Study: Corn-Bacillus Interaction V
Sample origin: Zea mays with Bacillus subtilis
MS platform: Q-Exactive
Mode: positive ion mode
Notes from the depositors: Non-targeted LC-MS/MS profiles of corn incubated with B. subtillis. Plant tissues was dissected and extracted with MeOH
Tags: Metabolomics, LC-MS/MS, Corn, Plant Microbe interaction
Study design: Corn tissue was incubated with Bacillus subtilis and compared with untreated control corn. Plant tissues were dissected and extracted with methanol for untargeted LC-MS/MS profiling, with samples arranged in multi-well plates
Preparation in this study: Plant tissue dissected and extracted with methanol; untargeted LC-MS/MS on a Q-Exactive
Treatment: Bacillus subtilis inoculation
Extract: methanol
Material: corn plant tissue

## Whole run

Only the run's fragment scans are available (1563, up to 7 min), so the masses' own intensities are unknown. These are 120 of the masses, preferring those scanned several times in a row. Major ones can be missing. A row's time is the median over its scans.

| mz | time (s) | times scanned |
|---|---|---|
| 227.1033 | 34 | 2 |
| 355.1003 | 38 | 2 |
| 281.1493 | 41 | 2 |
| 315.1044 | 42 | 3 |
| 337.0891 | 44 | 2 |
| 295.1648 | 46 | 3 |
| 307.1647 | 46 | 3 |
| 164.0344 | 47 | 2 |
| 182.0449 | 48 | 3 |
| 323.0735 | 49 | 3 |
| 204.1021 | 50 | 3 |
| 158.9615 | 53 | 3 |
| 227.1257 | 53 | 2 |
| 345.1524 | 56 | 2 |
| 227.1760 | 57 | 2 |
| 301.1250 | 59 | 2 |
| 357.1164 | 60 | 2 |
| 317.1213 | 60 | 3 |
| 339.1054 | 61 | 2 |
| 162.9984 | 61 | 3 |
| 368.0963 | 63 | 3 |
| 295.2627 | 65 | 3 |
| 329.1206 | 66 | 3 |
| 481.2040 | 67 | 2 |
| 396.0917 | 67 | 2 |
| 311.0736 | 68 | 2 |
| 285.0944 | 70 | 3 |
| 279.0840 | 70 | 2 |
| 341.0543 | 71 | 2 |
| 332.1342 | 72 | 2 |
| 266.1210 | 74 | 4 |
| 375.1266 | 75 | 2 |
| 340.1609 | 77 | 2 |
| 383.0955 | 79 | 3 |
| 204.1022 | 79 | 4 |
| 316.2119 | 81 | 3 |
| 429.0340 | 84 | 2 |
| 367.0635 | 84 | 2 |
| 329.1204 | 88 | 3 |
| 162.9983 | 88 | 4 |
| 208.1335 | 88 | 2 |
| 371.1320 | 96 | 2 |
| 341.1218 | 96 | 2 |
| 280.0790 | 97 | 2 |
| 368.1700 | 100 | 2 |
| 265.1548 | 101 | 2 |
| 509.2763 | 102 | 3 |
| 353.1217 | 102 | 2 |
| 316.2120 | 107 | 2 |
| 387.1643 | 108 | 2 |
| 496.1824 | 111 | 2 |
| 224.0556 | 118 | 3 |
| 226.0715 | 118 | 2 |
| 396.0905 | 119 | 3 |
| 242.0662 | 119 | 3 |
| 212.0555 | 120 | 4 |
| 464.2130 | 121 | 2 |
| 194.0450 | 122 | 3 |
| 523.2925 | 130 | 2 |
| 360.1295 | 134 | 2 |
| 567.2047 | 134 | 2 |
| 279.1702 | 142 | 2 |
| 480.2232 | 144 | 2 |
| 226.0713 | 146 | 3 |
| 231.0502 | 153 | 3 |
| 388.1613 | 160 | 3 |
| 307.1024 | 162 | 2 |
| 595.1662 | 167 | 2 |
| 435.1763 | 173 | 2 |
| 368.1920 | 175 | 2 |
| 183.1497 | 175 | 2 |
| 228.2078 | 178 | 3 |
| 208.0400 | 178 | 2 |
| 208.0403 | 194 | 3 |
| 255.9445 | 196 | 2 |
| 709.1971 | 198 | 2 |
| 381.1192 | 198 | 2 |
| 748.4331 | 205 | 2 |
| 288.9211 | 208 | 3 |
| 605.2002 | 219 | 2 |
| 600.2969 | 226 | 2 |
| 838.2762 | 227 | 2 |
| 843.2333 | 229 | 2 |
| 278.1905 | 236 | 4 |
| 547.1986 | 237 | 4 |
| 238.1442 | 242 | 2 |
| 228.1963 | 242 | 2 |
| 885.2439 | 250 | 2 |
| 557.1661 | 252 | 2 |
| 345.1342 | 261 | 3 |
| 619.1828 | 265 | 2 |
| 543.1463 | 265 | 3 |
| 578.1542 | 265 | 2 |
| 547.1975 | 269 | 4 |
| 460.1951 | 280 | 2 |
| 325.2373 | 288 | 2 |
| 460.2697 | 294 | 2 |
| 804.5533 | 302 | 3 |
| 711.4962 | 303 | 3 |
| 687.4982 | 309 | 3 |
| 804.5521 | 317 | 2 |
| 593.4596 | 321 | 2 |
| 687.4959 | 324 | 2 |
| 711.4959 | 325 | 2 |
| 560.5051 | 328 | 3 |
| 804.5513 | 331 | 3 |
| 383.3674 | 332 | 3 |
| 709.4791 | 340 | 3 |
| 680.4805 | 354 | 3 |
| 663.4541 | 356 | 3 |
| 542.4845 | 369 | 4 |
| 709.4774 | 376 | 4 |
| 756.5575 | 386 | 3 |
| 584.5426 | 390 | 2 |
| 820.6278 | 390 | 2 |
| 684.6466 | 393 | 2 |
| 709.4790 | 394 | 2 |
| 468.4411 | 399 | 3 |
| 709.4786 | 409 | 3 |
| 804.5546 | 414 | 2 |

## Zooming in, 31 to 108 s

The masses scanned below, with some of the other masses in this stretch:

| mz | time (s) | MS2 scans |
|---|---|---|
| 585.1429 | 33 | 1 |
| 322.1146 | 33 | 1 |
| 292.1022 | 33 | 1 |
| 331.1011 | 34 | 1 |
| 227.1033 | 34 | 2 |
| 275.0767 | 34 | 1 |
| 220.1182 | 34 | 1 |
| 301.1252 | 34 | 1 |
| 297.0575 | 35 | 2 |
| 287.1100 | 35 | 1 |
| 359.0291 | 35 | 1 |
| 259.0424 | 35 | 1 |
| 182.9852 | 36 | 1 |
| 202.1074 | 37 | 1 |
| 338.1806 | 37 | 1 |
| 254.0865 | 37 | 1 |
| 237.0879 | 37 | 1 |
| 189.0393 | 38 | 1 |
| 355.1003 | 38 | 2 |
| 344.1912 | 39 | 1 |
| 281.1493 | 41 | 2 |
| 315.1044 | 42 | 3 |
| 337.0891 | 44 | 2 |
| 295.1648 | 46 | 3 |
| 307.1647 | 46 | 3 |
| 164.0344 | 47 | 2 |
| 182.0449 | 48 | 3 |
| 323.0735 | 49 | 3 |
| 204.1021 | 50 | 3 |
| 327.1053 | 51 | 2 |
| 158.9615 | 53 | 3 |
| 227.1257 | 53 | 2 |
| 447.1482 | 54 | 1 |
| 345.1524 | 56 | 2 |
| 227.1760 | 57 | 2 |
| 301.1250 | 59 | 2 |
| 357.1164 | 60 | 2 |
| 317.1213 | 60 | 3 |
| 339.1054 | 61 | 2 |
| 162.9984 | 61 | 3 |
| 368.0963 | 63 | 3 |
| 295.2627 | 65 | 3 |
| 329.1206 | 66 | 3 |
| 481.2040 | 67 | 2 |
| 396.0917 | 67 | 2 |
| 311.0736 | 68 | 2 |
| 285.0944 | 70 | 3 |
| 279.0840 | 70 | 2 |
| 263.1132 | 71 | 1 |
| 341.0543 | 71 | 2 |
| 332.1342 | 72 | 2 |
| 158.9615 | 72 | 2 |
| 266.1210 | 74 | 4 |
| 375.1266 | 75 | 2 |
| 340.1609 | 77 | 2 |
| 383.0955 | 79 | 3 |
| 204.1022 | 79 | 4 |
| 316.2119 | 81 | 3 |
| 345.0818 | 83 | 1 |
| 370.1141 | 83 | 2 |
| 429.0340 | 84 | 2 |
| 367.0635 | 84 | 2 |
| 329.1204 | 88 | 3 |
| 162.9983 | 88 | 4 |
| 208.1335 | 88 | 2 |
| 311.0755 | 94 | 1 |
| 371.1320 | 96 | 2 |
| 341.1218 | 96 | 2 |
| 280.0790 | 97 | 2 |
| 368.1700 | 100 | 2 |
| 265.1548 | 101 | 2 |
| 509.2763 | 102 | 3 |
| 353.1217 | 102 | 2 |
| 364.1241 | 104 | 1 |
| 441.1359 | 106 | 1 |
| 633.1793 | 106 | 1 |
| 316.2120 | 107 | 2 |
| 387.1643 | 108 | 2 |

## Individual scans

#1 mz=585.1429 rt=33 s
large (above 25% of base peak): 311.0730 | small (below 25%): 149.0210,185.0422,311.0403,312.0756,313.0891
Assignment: Tentative formulas, best first: C23H30NaO16+, score 0.70. The first would be C23H30O16 as [M+Na]+. If C23H30NaO16+: assigned ions: 313.0891 C12H18NaO8+, 311.0730 C12H16NaO8+, 311.0403 C13H11O9+, 185.0422 C6H10NaO5+, 149.0210 C6H6NaO3+.

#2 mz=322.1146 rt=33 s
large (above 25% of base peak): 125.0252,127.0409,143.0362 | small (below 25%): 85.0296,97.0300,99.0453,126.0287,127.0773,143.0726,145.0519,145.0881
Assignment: Best ion formula, uncertain: C12H20NO9+. This scan alone may not settle the call.

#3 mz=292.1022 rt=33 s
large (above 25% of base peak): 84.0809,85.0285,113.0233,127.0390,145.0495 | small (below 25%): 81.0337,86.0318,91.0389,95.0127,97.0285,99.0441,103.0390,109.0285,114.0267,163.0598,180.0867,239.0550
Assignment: Best ion formula, uncertain: C11H18NO8+.
Peak assignments: 81.0337 C5H5O+; 85.0285 C4H5O2+; 91.0389 C3H7O3+; 95.0127 C5H3O2+ (loss of C6H15NO6); 97.0285 C5H5O2+ (loss of C6H13NO6); 99.0441 C5H7O2+ (loss of C6H11NO6); 103.0390 C4H7O3+ (loss of C7H11NO5); 109.0285 C6H5O2+ (loss of C5H13NO6); 113.0233 C5H5O3+ (loss of C6H13NO5); 127.0390 C6H7O3+ (loss of C5H11NO5); 145.0495 C6H9O4+ (loss of C5H9NO4); 163.0598 C6H11O5+ (loss of C5H7NO3); 180.0867 C6H14NO5+ (loss of C5H4O3); 239.0550 C11H11O6+ (loss of 2 H2O + NH3)

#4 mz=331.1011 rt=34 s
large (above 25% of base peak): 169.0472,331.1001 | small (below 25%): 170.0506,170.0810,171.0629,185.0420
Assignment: Likely formula C12H20O9 ([M+Na]+, ion C12H20NaO9+).
Peak assignments: 169.0472 C6H10NaO4+ (loss of C6H10O5); 171.0629 C6H12NaO4+ (loss of C6H8O5); 185.0420 C6H10NaO5+ (loss of C6H10O4); 331.1001 C12H20NaO9+ precursor

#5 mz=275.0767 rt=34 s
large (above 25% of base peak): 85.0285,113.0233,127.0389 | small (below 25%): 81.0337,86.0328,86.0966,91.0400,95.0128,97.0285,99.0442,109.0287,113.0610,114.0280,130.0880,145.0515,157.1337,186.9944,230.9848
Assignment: Neutral losses: C6H10O5 to 113.0233, C6H12O6 to 95.0128. Small ions: 127.0389 C6H7O3+, 113.0233 C5H5O3+, 109.0287 C6H5O2+, 99.0442 C5H7O2+, 97.0285 C5H5O2+, 95.0128 C5H3O2+, 85.0285 C4H5O2+, 81.0337 C5H5O+.

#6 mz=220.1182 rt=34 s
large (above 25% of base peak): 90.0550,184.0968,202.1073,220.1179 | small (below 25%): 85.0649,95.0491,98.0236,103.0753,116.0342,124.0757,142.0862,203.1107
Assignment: C9H17NO5, seen as [M+H]+. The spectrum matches pantothenic acid, CC(C)(CO)C(O)C(=O)NCCC(=O)O (MSI level 2). Belongs to Organic oxygen compounds / Organooxygen compounds.
Peak assignments: 85.0649 C5H9O+ (loss of C4H9NO4); 90.0550 C3H8NO2+ (loss of C6H10O3); 95.0491 C6H7O+; 98.0236 C4H4NO2+; 103.0753 C5H11O2+ (loss of C4H7NO3); 116.0342 C4H6NO3+ (loss of C5H12O2); 124.0757 C7H10NO+; 142.0862 C7H12NO2+ (loss of C2H6O3); 184.0968 C9H14NO3+ (loss of 2 H2O); 202.1073 C9H16NO4+ (loss of H2O); 220.1179 C9H18NO5+ precursor

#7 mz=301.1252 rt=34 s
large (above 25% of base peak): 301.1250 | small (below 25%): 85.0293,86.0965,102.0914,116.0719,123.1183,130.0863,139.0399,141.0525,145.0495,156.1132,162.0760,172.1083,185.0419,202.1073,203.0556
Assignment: Small ions: 172.1083 C7H14N3O2+, 156.1132 C7H14N3O+, 130.0863 C6H12NO2+, 102.0914 C5H12NO+, 86.0965 C5H12N+.

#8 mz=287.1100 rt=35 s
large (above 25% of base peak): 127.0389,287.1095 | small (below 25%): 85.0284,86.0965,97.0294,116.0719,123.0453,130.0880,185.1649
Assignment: Small ions: 86.0965 C5H12N+, 85.0284 C4H5O2+.

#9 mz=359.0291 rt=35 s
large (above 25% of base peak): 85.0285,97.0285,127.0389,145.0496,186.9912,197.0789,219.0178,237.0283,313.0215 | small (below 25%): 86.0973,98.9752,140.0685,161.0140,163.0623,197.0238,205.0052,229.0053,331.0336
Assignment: Neutral losses: CO to 331.0336. Small ions: 127.0389 C6H7O3+, 97.0285 C5H5O2+, 85.0285 C4H5O2+.

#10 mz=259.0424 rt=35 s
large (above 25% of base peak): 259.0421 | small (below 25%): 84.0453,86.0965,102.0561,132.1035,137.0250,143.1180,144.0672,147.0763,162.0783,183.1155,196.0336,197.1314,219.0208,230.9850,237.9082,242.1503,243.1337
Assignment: No confident match or formula.

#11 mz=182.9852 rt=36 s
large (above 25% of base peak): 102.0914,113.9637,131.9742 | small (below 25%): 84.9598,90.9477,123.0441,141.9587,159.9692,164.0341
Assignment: Reads as iron adduct ion (FeC5H7N2O2+).

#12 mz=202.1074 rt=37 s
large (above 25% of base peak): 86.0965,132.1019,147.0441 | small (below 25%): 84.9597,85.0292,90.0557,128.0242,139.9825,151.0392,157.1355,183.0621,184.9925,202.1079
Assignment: Likely formula C9H15NO4 ([M+H]+, ion C9H16NO4+). Class: Carboxylic acids and derivatives.
Peak assignments: 85.0292 C4H5O2+ (loss of C5H11NO2); 86.0965 C5H12N+ (loss of C4H4O4); 90.0557 C3H8NO2+ (loss of C6H8O2); 132.1019 C6H14NO2+ (loss of C3H2O2); 202.1079 C9H16NO4+ precursor

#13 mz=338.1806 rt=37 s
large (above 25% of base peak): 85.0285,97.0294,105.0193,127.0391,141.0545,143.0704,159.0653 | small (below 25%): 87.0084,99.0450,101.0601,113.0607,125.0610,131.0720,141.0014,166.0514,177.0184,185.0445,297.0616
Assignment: Likely formula C14H24O8 ([M+NH4]+, ion C14H28NO8+).
Peak assignments: 85.0285 C4H5O2+; 87.0084 C3H3O3+; 97.0294 C5H5O2+; 99.0450 C5H7O2+; 101.0601 C5H9O2+; 105.0193 C3H5O4+; 113.0607 C6H9O2+; 127.0391 C6H7O3+; 141.0545 C7H9O3+; 143.0704 C7H11O3+ (loss of C7H17NO5); 159.0653 C7H11O4+ (loss of C7H17NO4); 177.0184 C9H5O4+; 185.0445 C8H9O5+

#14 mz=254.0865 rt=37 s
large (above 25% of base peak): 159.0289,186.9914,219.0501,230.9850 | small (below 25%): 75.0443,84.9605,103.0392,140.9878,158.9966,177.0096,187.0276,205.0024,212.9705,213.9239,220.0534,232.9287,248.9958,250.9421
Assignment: Likely formula C8H12O8 ([M+NH4]+, ion C8H16NO8+).
Peak assignments: 75.0443 C3H7O2+ (loss of C5H9NO6); 103.0392 C4H7O3+ (loss of C4H9NO5); 159.0289 C6H7O5+; 219.0501 C8H11O7+ (loss of H2O + NH3)

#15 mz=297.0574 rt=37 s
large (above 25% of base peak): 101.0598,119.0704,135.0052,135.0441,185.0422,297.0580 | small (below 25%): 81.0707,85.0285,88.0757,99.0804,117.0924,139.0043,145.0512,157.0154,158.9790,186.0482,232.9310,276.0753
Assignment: Likely formula C11H14O8 ([M+Na]+, ion C11H14NaO8+).
Possible structures for C11H14O8 [M+Na]+ (probability): O=C(OC1OC(CO)C(O)C(O)C1O)c1ccco1 (in silico) 13%; Erigeroside, O=c1ccocc1OC1OC(CO)C(O)C(O)C1O 5%; other 82%
Peak assignments: 81.0707 C6H9+; 85.0285 C4H5O2+; 99.0804 C6H11O+ (loss of C5H3NaO7); 101.0598 C5H9O2+ (loss of C6H5NaO6); 119.0704 C5H11O3+ (loss of C6H3NaO5); 135.0052 C5H4NaO3+ (loss of C6H10O5); 135.0441 C8H7O2+ (loss of C3H7NaO6); 185.0422 C6H10NaO5+ (loss of C5H4O3); 297.0580 C11H14NaO8+ precursor

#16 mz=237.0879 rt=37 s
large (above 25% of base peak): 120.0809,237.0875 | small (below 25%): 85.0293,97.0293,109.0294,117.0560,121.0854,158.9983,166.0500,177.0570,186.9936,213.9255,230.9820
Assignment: Likely formula C11H12N2O4 ([M+H]+, ion C11H13N2O4+). This scan alone may not settle the call.
Peak assignments: 85.0293 C4H5O2+ (loss of C7H8N2O2); 97.0293 C5H5O2+ (loss of C6H8N2O2); 109.0294 C6H5O2+ (loss of C5H8N2O2); 120.0809 C8H10N+ (loss of C3H3NO4); 166.0500 C8H8NO3+ (loss of C3H5NO); 237.0875 C11H13N2O4+ precursor

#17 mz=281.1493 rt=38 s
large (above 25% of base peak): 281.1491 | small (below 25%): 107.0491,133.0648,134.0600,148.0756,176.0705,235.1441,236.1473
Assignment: Best ion formula, uncertain: C14H21N2O4+. Class: Carboxylic acids and derivatives.
Possible structures for C14H20N2O4 [M+H]+ (probability): CCC(C)C(N=Cc1c(CO)cnc(C)c1O)C(=O)O 17%; Val-Tyr, CC(C)C(N)C(=O)NC(Cc1ccc(O)cc1)C(=O)O 3%; other 80%
Peak assignments: 107.0491 C7H7O+ (loss of C7H14N2O3); 133.0648 C9H9O+ (loss of C5H12N2O3); 134.0600 C8H8NO+ (loss of C6H13NO3); 148.0756 C9H10NO+ (loss of C5H11NO3); 176.0705 C10H10NO2+ (loss of C4H11NO2); 235.1441 C13H19N2O2+ (loss of CH2O2); 281.1491 C14H21N2O4+ precursor

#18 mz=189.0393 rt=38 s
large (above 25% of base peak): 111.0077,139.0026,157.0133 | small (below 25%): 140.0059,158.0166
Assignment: Likely formula C7H8O6 ([M+H]+, ion C7H9O6+). Class: Carboxylic acids and derivatives.
Possible structures for C7H8O6 [M+H]+ (probability): 2-(methoxycarbonylmethyl)but-2-enedioic acid, COC(=O)CC(=CC(=O)O)C(=O)O 21%; 3-(methoxycarbonyl)pent-2-enedioic acid, COC(=O)C(=CC(=O)O)CC(=O)O 10%; other 69%
Peak assignments: 111.0077 C5H3O3+ (loss of C2H6O3); 157.0133 C6H5O5+ (loss of CH4O)

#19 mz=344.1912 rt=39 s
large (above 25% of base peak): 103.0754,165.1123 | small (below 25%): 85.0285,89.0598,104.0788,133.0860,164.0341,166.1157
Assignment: Likely formula C13H26O9 ([M+NH4]+, ion C13H30NO9+). Class: Organooxygen compounds.
Possible structures for C13H26O9 [M+NH4]+ (probability): COCCOCCOCCOC1OC(CO)C(O)C(O)C1O (in silico) 20%; other 80%
Peak assignments: 85.0285 C4H5O2+; 89.0598 C4H9O2+; 103.0754 C5H11O2+; 133.0860 C6H13O3+; 164.0341 C8H6NO3+; 165.1123 C7H17O4+ (loss of C6H13NO5)

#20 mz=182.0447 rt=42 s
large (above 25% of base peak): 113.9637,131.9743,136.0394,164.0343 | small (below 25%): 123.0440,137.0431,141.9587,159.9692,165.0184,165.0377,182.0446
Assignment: Ion formula C8H8NO4+; adduct and structure open. Possibly formed in the source.
Peak assignments: 123.0440 C7H7O2+ (loss of CHNO2); 136.0394 C7H6NO2+ (loss of CH2O2); 164.0343 C8H6NO3+ (loss of H2O); 165.0184 C8H5O4+ (loss of NH3); 182.0446 C8H8NO4+ precursor

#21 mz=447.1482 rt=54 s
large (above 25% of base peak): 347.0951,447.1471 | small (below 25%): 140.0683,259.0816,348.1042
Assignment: Tentative formulas, best first: C22H22F3N4OS+, score 0.21.

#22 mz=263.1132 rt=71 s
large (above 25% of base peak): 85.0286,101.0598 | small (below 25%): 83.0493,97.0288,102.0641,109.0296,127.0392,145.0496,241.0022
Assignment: Likely formula C11H18O7 ([M+H]+, ion C11H19O7+).
Peak assignments: 83.0493 C5H7O+ (loss of C6H12O6); 85.0286 C4H5O2+ (loss of C7H14O5); 97.0288 C5H5O2+ (loss of C6H14O5); 101.0598 C5H9O2+ (loss of C6H10O5); 127.0392 C6H7O3+ (loss of C5H12O4); 145.0496 C6H9O4+ (loss of C5H10O3)

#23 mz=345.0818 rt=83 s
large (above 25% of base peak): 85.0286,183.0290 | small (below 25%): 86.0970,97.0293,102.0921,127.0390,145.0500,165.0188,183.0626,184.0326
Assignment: Likely formula C14H16O10 ([M+H]+, ion C14H17O10+).
Peak assignments: 85.0286 C4H5O2+; 97.0293 C5H5O2+; 127.0390 C6H7O3+; 145.0500 C6H9O4+; 165.0188 C8H5O4+ (loss of C6H12O6); 183.0290 C8H7O5+ (loss of C6H10O5)

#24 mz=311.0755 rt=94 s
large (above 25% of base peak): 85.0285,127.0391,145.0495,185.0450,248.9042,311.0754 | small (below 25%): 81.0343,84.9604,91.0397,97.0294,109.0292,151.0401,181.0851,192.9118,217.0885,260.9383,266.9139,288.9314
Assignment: Small ions: 127.0391 C6H7O3+, 91.0397 C3H7O3+, 85.0285 C4H5O2+.

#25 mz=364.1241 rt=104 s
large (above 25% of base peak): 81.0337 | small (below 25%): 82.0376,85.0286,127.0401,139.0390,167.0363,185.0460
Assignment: Likely formula C14H18O10 ([M+NH4]+, ion C14H22NO10+). Class: Organooxygen compounds.
Possible structures for C14H18O10 [M+NH4]+ (probability): O=C(O)CC(=O)OCC1OC(OCc2ccco2)C(O)C(O)C1O (in silico) 16%; other 84%
Peak assignments: 81.0337 C5H5O+; 85.0286 C4H5O2+; 127.0401 C6H7O3+; 139.0390 C7H7O3+

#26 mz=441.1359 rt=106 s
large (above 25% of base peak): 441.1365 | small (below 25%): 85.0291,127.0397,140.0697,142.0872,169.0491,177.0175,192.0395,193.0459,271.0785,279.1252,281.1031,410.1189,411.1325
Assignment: Likely formula C18H26O11 ([M+Na]+, ion C18H26NaO11+).
Peak assignments: 85.0291 C4H5O2+; 127.0397 C6H7O3+; 169.0491 C8H9O4+; 177.0175 C9H5O4+; 192.0395 C8H9NaO4+•; 271.0785 C10H16NaO7+ (loss of C8H10O4); 281.1031 C14H17O6+ (loss of C4H9NaO5); 410.1189 C17H23NaO10+•; 441.1365 C18H26NaO11+ precursor

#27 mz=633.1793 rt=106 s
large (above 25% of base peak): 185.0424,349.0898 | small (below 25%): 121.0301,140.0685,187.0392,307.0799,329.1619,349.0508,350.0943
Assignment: Likely formula C28H34O15 ([M+Na]+, ion C28H34NaO15+).
Peak assignments: 185.0424 C6H10NaO5+; 187.0392 C11H7O3+; 307.0799 C13H16NaO7+; 349.0898 C15H18NaO8+

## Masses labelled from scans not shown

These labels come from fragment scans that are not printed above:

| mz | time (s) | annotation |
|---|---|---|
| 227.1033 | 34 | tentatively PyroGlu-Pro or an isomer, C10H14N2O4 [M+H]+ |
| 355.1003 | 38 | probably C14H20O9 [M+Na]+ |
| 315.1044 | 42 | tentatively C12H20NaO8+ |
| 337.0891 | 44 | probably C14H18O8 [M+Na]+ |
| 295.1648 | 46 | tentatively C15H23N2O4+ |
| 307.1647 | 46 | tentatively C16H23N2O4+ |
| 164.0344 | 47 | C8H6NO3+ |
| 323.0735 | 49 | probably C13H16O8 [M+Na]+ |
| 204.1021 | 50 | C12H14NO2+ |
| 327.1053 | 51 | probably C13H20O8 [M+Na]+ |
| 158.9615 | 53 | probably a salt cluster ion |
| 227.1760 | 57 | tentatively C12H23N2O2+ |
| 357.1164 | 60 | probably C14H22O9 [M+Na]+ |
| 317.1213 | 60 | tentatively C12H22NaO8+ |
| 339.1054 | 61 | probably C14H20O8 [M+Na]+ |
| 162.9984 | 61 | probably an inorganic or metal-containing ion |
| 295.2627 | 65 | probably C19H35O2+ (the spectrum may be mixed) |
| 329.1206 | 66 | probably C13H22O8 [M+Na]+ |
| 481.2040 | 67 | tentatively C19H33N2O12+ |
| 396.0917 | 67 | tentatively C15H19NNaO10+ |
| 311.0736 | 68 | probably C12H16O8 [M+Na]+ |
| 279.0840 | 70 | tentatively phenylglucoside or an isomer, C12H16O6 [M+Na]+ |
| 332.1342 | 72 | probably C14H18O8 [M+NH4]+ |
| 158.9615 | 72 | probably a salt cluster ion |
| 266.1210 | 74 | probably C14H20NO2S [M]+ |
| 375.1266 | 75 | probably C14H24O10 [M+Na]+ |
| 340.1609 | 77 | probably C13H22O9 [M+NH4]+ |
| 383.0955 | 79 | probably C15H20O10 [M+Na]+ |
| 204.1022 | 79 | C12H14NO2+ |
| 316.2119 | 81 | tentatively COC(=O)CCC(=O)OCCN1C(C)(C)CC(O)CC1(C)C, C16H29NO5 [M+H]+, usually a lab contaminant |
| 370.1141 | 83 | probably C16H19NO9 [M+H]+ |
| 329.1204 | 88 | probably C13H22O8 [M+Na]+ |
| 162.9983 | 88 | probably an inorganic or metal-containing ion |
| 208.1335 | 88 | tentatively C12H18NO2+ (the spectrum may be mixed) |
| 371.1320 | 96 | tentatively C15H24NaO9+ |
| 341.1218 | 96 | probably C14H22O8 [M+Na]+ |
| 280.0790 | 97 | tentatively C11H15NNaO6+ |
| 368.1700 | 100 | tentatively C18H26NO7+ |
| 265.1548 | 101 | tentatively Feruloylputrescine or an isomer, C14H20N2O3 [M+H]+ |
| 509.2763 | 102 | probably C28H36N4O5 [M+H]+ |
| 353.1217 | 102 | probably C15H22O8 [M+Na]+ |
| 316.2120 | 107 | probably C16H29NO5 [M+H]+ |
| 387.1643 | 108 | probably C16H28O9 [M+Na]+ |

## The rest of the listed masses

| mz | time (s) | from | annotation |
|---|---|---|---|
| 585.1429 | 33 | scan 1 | no label |
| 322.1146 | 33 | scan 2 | tentatively C12H20NO9+ |
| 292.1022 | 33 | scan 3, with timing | probably [M+NH4]+ of the molecule that gives 297.0575 (C11H14O8) |
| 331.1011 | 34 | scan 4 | probably C12H20O9 [M+Na]+ |
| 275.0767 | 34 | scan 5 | no label |
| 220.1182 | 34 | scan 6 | putatively pantothenic acid, C9H17NO5 [M+H]+ |
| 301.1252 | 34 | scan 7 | no label |
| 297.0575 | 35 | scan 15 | probably C11H14O8 [M+Na]+ |
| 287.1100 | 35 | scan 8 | no label |
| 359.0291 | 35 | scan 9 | no label |
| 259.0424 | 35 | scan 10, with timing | probably [M+Na]+ of the molecule that gives 254.0865 (C8H12O8) |
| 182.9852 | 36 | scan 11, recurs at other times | probably an iron adduct ion (perhaps background, or a peak's tail) |
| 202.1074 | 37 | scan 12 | probably C9H15NO4 [M+H]+ |
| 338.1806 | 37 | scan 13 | probably C14H24O8 [M+NH4]+ |
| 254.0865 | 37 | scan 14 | probably C8H12O8 [M+NH4]+ |
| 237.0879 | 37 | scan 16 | probably C11H12N2O4 [M+H]+ |
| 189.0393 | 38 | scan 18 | probably C7H8O6 [M+H]+ |
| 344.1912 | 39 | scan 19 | probably C13H26O9 [M+NH4]+ |
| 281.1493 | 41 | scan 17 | tentatively C14H21N2O4+ |
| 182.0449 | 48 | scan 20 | C8H8NO4+ |
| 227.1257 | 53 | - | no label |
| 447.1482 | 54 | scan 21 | no label |
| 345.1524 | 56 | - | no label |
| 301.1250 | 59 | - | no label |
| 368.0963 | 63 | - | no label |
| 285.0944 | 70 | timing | probably [M+Na]+ of the molecule that gives 263.1132 (C11H18O7) |
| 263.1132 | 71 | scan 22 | probably C11H18O7 [M+H]+ |
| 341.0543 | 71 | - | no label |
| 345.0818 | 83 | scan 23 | probably C14H16O10 [M+H]+ |
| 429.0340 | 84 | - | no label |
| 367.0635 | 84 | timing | probably [M+Na]+ of the molecule that gives 345.0818 (C14H16O10) |
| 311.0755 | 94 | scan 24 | no label |
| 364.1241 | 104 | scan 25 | probably C14H18O10 [M+NH4]+ |
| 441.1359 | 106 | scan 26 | probably C18H26O11 [M+Na]+ |
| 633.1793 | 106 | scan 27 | probably C28H34O15 [M+Na]+ |

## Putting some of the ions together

- At 35 s, 2 masses probably come from one molecule, C11H14O8: 297.0575 [M+Na]+ and 292.1022 [M+NH4]+.
- At 37 s, 2 masses probably come from one molecule, C8H12O8: 254.0865 [M+NH4]+ and 259.0424 [M+Na]+.
- At 71 s, 2 masses probably come from one molecule, C11H18O7: 263.1132 [M+H]+ and 285.0944 [M+Na]+.
- At 83 s, 2 masses probably come from one molecule, C14H16O10: 345.0818 [M+H]+ and 367.0635 [M+Na]+.